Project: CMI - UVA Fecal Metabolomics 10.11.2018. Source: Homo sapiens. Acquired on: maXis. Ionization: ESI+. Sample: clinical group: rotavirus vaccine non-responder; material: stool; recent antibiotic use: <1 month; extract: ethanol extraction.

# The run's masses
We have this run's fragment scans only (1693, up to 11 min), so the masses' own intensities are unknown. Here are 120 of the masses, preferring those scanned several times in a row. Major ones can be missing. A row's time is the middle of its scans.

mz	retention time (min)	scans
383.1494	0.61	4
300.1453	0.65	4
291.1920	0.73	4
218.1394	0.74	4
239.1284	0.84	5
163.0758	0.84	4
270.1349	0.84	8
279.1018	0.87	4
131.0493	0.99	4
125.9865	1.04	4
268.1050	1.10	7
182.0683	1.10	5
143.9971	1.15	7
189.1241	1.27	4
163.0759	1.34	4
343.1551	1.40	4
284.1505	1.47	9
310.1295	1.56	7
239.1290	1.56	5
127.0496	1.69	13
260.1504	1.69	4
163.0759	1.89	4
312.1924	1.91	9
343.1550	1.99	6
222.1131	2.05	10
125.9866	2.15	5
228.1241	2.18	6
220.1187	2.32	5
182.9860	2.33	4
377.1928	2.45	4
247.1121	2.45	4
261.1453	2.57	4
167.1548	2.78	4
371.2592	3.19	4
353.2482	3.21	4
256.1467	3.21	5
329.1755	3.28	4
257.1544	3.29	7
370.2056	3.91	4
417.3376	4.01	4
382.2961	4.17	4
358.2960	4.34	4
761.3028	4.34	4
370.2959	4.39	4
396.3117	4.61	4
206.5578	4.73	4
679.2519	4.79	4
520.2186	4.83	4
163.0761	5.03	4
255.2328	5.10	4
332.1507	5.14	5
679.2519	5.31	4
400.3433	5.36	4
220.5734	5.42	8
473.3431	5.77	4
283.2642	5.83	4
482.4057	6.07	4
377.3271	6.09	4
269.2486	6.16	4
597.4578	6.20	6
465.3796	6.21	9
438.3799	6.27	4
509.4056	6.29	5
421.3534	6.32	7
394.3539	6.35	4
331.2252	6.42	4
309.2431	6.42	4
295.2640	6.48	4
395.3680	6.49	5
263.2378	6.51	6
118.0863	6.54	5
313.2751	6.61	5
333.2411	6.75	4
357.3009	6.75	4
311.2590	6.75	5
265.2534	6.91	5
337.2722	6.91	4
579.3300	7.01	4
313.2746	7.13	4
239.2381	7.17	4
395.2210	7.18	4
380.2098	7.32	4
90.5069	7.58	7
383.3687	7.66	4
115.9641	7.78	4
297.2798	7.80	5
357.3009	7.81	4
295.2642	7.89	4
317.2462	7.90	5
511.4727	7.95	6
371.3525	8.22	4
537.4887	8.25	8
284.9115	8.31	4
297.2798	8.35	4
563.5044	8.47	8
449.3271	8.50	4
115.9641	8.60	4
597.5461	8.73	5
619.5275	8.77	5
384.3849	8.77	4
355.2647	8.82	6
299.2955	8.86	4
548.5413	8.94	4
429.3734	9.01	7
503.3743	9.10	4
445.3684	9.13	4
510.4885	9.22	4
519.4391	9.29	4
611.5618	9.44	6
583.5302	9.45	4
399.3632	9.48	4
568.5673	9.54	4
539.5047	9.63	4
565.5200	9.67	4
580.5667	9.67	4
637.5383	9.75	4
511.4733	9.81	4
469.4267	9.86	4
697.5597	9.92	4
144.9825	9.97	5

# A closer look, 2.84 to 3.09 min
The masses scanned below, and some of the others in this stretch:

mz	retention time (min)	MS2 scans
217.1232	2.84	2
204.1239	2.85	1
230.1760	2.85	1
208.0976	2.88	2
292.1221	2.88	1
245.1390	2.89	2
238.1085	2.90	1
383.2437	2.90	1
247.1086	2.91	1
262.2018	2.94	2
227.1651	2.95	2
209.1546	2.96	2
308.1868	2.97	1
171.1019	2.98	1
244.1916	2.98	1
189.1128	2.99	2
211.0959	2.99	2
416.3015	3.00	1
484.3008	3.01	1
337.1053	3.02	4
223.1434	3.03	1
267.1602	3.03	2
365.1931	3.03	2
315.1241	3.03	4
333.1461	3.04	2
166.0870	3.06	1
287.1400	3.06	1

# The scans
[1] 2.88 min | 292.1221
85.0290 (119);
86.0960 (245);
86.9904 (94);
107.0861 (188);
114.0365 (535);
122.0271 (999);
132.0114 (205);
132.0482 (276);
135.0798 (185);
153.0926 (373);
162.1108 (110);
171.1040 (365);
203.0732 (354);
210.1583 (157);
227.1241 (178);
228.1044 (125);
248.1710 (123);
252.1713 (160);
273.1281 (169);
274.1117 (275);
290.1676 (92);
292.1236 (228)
Best ion formula, uncertain: C12H22NO5S+. Class: Carboxylic acids and derivatives.
Fragment ions:
  292.1236 = precursor
  274.1117 = C12H20NO4S+ (H2O lost)
  203.0732 = C9H15O3S+ (C3H7NO2 lost)
  135.0798 = C9H11O+
  132.0482 = C5H10NOS+ (C7H12O4 lost)
  132.0114 = C4H6NO2S+ (C8H16O3 lost)
  122.0271 = C3H8NO2S+ (C9H14O3 lost)
  114.0365 = C5H8NS+ (C7H14O5 lost)
  107.0861 = C8H11+ (C4H11NO5S lost)
  86.9904 = C3H3OS+
  86.0960 = C5H12N+
  85.0290 = C4H5O2+
Structure candidates for C12H21NO5S [M+H]+, most likely first:
  O=C(O)CCCCCCCC(=O)NC(CS)C(=O)O (in silico) 0.11
  CC(C)CC(NC(=O)C1(S(C)(=O)=O)CCC1)C(=O)O 0.04
  something else 0.85

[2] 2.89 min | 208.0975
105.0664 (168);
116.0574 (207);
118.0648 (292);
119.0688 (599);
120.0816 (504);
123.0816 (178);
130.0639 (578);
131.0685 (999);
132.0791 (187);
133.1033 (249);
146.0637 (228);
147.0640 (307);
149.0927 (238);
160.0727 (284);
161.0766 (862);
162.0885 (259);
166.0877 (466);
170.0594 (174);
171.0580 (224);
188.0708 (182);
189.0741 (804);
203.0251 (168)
C11H14NO3+; most likely C11H13NO3 as [M+H]+. No structure assigned. Much of the strong signal is not assigned to this ion.

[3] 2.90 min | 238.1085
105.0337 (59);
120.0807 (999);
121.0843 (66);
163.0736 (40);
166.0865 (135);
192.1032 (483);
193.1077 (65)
C12H16NO4+; most likely C12H15NO4 as [M+H]+. No structure assigned. Class: Carboxylic acids and derivatives. This scan alone may not settle the call.
Fragment ions:
  192.1032 = C11H14NO2+ (CH2O2 lost)
  166.0865 = C9H12NO2+ (C3H4O2 lost)
  120.0807 = C8H10N+ (C4H6O4 lost)
  105.0337 = C7H5O+ (C5H11NO3 lost)
Structure candidates for C12H15NO4 [M+H]+, most likely first:
  N-lactoyl-phenylalanine, CC(O)C(=O)NC(Cc1ccccc1)C(=O)O 0.28
  something else 0.72

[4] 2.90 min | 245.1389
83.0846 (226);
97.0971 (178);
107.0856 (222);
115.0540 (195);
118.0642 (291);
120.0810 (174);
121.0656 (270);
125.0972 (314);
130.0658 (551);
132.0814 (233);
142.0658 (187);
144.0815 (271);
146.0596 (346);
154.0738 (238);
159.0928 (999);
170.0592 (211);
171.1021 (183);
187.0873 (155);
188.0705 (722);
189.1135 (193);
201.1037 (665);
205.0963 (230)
Losses from the precursor: C6H10O5 to 83.0846. Low-mass fragments fit 171.1021 C9H15O3+, 144.0815 C10H10N+, 142.0658 C10H8N+, 132.0814 C9H10N+, 130.0658 C9H8N+, 120.0810 C8H10N+, 107.0856 C8H11+. No confident formula. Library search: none.

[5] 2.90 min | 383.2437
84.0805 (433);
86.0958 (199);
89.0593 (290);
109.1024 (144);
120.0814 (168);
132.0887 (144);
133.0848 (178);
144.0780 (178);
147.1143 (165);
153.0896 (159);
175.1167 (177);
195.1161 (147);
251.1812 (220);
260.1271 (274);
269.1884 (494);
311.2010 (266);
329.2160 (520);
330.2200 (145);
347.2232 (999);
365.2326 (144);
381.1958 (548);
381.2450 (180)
Losses from the precursor: H2O to 365.2326, 2 H2O to 347.2232. Low-mass fragments fit 120.0814 C8H10N+, 89.0593 C4H9O2+, 86.0958 C5H12N+, 84.0805 C5H10N+. No confident formula. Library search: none.

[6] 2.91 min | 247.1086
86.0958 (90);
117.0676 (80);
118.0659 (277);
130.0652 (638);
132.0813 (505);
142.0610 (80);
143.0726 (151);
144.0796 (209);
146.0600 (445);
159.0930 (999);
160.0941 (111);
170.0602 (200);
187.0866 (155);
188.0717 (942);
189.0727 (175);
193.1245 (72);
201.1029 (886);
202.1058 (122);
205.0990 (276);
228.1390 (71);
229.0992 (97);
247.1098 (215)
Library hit: N-Acetyltryptophan; C13H14N2O3; [M+H]+; CC(=O)NC(Cc1c[nH]c2ccccc12)C(=O)O. (Organic acids and derivatives > Carboxylic acids and derivatives).
Fragment ions:
  247.1098 = precursor
  201.1029 = C12H13N2O+ (CH2O2 lost)
  188.0717 = C11H10NO2+ from *C(Cc1c[nH]c2ccccc12)C(=O)O
  187.0866 = C11H11N2O+ (C2H4O2 lost)
  170.0602 = C11H8NO+ (C2H7NO2 lost)
  146.0600 = C9H8NO+ (C4H7NO2 lost)
  143.0726 = C10H9N+•
  132.0813 = C9H10N+ from *Cc1c[nH]c2ccccc12
  130.0652 = C9H8N+ indolylmethyl (quinolinium)
  118.0659 = C8H8N+ from *c1c[nH]c2ccccc12

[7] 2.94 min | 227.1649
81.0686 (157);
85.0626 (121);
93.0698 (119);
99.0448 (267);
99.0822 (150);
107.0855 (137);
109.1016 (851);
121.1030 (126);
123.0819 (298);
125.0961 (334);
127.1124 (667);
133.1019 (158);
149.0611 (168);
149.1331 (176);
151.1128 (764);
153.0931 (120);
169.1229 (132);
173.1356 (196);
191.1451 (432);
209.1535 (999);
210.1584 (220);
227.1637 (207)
C13H23O3+; most likely C13H22O3 as [M+H]+. No structure assigned.
Fragment ions:
  227.1637 = precursor
  209.1535 = C13H21O2+ (H2O lost)
  169.1229 = C10H17O2+ (C3H6O lost)
  151.1128 = C10H15O+ (C3H8O2 lost)
  149.1331 = C11H17+ (C2H6O3 lost)
  133.1019 = C10H13+
  127.1124 = C8H15O+ (C5H8O2 lost)
  125.0961 = C8H13O+ (C5H10O2 lost)
  109.1016 = C8H13+ (C5H10O3 lost)
  107.0855 = C8H11+ (C5H12O3 lost)
  99.0448 = C5H7O2+ (C8H16O lost)
  93.0698 = C7H9+ (C6H14O3 lost)
Structure candidates for C13H22O3 [M+H]+, most likely first:
  6,6-dimethyl-2,5,10-undecanetrione, CC(=O)CCCC(C)(C)C(=O)CCC(C)=O 0.19
  something else 0.81

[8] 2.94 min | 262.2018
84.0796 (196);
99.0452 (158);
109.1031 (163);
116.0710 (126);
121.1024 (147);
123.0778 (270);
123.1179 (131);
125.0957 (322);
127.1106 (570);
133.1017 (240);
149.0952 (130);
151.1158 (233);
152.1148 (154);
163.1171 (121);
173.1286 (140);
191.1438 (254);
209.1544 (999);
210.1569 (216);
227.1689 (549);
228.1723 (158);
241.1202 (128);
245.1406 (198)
Ion formula C13H28NO4+; adduct and structure open.

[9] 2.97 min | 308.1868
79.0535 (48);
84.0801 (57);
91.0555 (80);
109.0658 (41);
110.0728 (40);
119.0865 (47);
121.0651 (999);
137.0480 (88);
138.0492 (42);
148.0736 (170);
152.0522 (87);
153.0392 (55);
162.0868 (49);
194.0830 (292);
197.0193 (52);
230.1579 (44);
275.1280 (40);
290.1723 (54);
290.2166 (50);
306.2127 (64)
Best ion formula, uncertain: C17H26NO4+.
Fragment ions:
  121.0651 = C8H9O+ (C9H17NO3 lost)
  119.0865 = C9H11+ (C8H15NO4 lost)
  109.0658 = C7H9O+ (C10H17NO3 lost)
  84.0801 = C5H10N+
  79.0535 = C6H7+

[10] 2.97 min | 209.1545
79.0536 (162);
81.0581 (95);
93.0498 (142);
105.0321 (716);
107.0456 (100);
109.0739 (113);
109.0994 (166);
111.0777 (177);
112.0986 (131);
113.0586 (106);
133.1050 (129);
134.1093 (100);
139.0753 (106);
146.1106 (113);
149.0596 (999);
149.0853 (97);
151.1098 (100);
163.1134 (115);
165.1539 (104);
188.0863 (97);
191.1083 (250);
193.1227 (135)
Comes out with scan 7, and together they fit one molecule, C13H22O3, as [M+H]+ there and [M+H-H2O]+ here. The ion is then C13H21O2+.

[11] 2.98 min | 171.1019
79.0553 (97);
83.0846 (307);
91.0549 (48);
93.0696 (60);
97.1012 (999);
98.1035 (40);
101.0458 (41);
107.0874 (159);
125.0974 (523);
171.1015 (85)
Ion formula C9H15O3+; adduct and structure open. This scan alone may not settle the call.
Fragment ions:
  171.1015 = precursor
  97.1012 = C7H13+ (C2H2O3 lost)
  93.0696 = C7H9+ (C2H6O3 lost)
  91.0549 = C7H7+
  79.0553 = C6H7+ (C3H8O3 lost)

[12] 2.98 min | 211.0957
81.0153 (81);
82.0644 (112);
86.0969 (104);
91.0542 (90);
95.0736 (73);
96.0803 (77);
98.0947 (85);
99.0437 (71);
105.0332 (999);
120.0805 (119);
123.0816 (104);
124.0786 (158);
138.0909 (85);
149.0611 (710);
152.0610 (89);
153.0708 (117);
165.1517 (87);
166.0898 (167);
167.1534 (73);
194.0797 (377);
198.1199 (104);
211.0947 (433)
Low-mass fragments fit 120.0805 C8H10N+, 91.0542 C7H7+. No confident formula. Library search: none.

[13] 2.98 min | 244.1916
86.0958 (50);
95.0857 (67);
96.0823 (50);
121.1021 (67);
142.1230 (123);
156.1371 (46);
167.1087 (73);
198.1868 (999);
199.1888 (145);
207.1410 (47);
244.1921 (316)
Ion formula C13H26NO3+; adduct and structure open. This scan alone may not settle the call.

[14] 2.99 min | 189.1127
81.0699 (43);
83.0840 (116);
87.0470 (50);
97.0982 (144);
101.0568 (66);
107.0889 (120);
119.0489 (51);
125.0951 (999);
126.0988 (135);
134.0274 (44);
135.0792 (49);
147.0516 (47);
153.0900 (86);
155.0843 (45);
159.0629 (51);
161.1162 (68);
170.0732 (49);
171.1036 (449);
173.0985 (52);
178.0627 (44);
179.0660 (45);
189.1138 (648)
Ion formula C9H17O4+; adduct and structure open. This scan alone may not settle the call.

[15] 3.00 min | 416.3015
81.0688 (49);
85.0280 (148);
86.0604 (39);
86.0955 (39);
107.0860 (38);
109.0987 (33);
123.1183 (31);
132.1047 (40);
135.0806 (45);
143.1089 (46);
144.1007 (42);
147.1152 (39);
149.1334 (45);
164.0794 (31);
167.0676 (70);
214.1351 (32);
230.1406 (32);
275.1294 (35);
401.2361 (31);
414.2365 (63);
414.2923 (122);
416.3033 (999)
CAR 15:1;O2, C22H41NO6, [M+H]+; acylcarnitine by its class-specific fragments.
Fragment ions:
  416.3033 = precursor
  214.1351 = C15H18O+•
  149.1334 = C11H17+
  135.0806 = C9H11O+
  107.0860 = C8H11+
  86.0604 = C4H8NO+
  85.0280 = C4H5O2+

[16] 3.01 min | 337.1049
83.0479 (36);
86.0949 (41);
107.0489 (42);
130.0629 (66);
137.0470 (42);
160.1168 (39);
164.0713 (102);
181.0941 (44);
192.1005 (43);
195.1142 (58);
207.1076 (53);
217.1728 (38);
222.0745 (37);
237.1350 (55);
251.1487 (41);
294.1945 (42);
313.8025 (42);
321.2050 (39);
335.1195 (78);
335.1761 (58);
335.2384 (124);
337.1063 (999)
No confident formula. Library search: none.

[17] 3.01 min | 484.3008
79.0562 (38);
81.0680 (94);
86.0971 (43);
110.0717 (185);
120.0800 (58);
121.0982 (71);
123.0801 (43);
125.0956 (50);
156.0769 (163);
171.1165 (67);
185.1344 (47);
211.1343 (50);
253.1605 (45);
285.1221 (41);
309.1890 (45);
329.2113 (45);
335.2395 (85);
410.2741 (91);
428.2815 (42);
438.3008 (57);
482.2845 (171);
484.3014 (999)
Low-mass fragments fit 171.1165 C13H15+, 156.0769 C6H10N3O2+, 86.0971 C5H12N+. No confident formula. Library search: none.

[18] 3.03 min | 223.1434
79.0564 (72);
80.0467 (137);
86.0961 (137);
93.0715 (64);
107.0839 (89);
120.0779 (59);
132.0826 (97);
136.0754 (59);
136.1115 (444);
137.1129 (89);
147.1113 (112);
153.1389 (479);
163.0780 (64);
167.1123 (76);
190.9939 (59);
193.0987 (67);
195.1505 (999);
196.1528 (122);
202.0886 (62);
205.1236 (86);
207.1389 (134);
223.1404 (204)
Ion formula C12H19N2O2+; adduct and structure open. Class: Organooxygen compounds. This scan alone may not settle the call.
Fragment ions:
  195.1505 = C11H19N2O+ (CO lost)
  153.1389 = C9H17N2+ (C3H2O2 lost)
  136.1115 = C9H14N+ (C3H5NO2 lost)
  136.0754 = C8H10NO+ (C4H9NO lost)
  86.0961 = C5H12N+ (C7H7NO2 lost)

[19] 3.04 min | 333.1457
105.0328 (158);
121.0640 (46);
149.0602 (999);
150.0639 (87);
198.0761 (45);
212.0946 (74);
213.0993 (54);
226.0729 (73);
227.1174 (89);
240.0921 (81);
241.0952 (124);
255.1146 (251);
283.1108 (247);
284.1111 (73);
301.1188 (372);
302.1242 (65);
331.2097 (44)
Best ion formula, uncertain: C17H21N2O5+. Another ion of the same compound would help confirm this.
Fragment ions:
  301.1188 = C16H17N2O4+ (CH4O lost)
  241.0952 = C11H15NO5+•
  227.1174 = C14H15N2O+ (C3H6O4 lost)
  198.0761 = C9H12NO4+ (C8H9NO lost)
  149.0602 = C9H9O2+ (C8H12N2O3 lost)
  121.0640 = C8H9O+
  105.0328 = C7H5O+

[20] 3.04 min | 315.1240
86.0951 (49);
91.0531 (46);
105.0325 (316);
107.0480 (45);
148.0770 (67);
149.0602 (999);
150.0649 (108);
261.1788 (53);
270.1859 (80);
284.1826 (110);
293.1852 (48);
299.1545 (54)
[M+H]+ of C18H18O5; a weak lead is Diethylene glycol dibenzoate, O=C(OCCOCCOC(=O)c1ccccc1)c1ccccc1 or something close to it.
Fragment ions:
  149.0602 = C9H9O2+ (C9H10O3 lost)
Structure candidates for C18H18O5 [M+H]+, most likely first:
  Diethylene glycol dibenzoate, O=C(OCCOCCOC(=O)c1ccccc1)c1ccccc1 0.45
  something else 0.55

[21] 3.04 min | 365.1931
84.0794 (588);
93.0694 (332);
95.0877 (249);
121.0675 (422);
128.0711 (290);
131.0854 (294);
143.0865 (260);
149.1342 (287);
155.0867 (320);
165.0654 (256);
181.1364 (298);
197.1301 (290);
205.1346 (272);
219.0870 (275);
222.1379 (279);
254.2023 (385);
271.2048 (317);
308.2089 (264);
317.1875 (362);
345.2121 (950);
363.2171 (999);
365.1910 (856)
Low-mass fragments fit 143.0865 C11H11+, 131.0854 C10H11+, 128.0711 C6H10NO2+, 93.0694 C7H9+. No confident formula. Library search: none.

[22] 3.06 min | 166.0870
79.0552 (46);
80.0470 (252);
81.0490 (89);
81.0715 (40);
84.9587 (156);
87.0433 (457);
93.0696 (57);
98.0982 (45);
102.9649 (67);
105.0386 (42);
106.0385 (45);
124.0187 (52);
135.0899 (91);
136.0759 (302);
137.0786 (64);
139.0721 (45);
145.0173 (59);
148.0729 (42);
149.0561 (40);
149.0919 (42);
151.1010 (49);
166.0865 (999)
C9H12NO2+; most likely C9H11NO2 as [M+H]+. No structure assigned.

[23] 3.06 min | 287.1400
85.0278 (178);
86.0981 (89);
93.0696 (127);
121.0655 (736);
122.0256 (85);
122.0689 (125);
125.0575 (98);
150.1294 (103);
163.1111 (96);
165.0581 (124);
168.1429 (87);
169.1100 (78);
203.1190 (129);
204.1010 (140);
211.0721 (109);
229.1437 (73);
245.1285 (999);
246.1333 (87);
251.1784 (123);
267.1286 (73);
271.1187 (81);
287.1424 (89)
C16H19N2O3+; most likely C16H18N2O3 as [M+H]+. No structure assigned.
Fragment ions:
  287.1424 = precursor
  245.1285 = C14H17N2O2+ (C2H2O lost)
  203.1190 = C12H15N2O+ (C4H4O2 lost)
  165.0581 = C12H7N+•
  163.1111 = C11H15O+ (C5H4N2O2 lost)
  121.0655 = C8H9O+ (C8H10N2O2 lost)
  93.0696 = C7H9+ (C9H10N2O3 lost)
  85.0278 = C4H5O2+

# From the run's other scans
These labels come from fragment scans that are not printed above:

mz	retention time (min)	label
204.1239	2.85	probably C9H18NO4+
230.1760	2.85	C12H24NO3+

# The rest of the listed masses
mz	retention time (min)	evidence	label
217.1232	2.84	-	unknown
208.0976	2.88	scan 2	probably C11H13NO3 [M+H]+ (the spectrum may be mixed)
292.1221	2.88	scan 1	tentatively C12H22NO5S+
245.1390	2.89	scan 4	unknown
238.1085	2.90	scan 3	probably C12H15NO4 [M+H]+
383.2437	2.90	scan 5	unknown
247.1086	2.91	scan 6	putatively N-Acetyltryptophan, C13H14N2O3 [M+H]+
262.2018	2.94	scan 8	probably C13H28NO4+
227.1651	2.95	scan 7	probably C13H22O3 [M+H]+
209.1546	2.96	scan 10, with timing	probably [M+H-H2O]+ of the molecule that gives 227.1651 (C13H22O3)
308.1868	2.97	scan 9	tentatively C17H26NO4+
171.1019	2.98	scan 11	probably C9H15O3+
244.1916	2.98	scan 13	probably C13H26NO3+
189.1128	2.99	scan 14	probably C9H17O4+
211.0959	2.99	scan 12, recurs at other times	unknown (perhaps background, or a peak's tail)
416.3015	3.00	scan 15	CAR 15:1;O2, C22H41NO6 [M+H]+
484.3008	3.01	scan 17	unknown
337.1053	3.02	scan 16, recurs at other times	unknown (perhaps background, or a peak's tail)
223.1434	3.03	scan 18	probably C12H19N2O2+
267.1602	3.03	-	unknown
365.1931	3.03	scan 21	unknown
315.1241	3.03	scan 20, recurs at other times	tentatively Diethylene glycol dibenzoate or an isomer, C18H18O5 [M+H]+, usually a lab contaminant (perhaps background, or a peak's tail)
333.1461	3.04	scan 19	tentatively C17H21N2O5+
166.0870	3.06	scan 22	probably C9H11NO2 [M+H]+
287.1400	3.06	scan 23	probably C16H18N2O3 [M+H]+

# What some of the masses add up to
- At 2.95 min, 2 masses probably come from one molecule, C13H22O3: 227.1651 [M+H]+ and 209.1546 [M+H-H2O]+.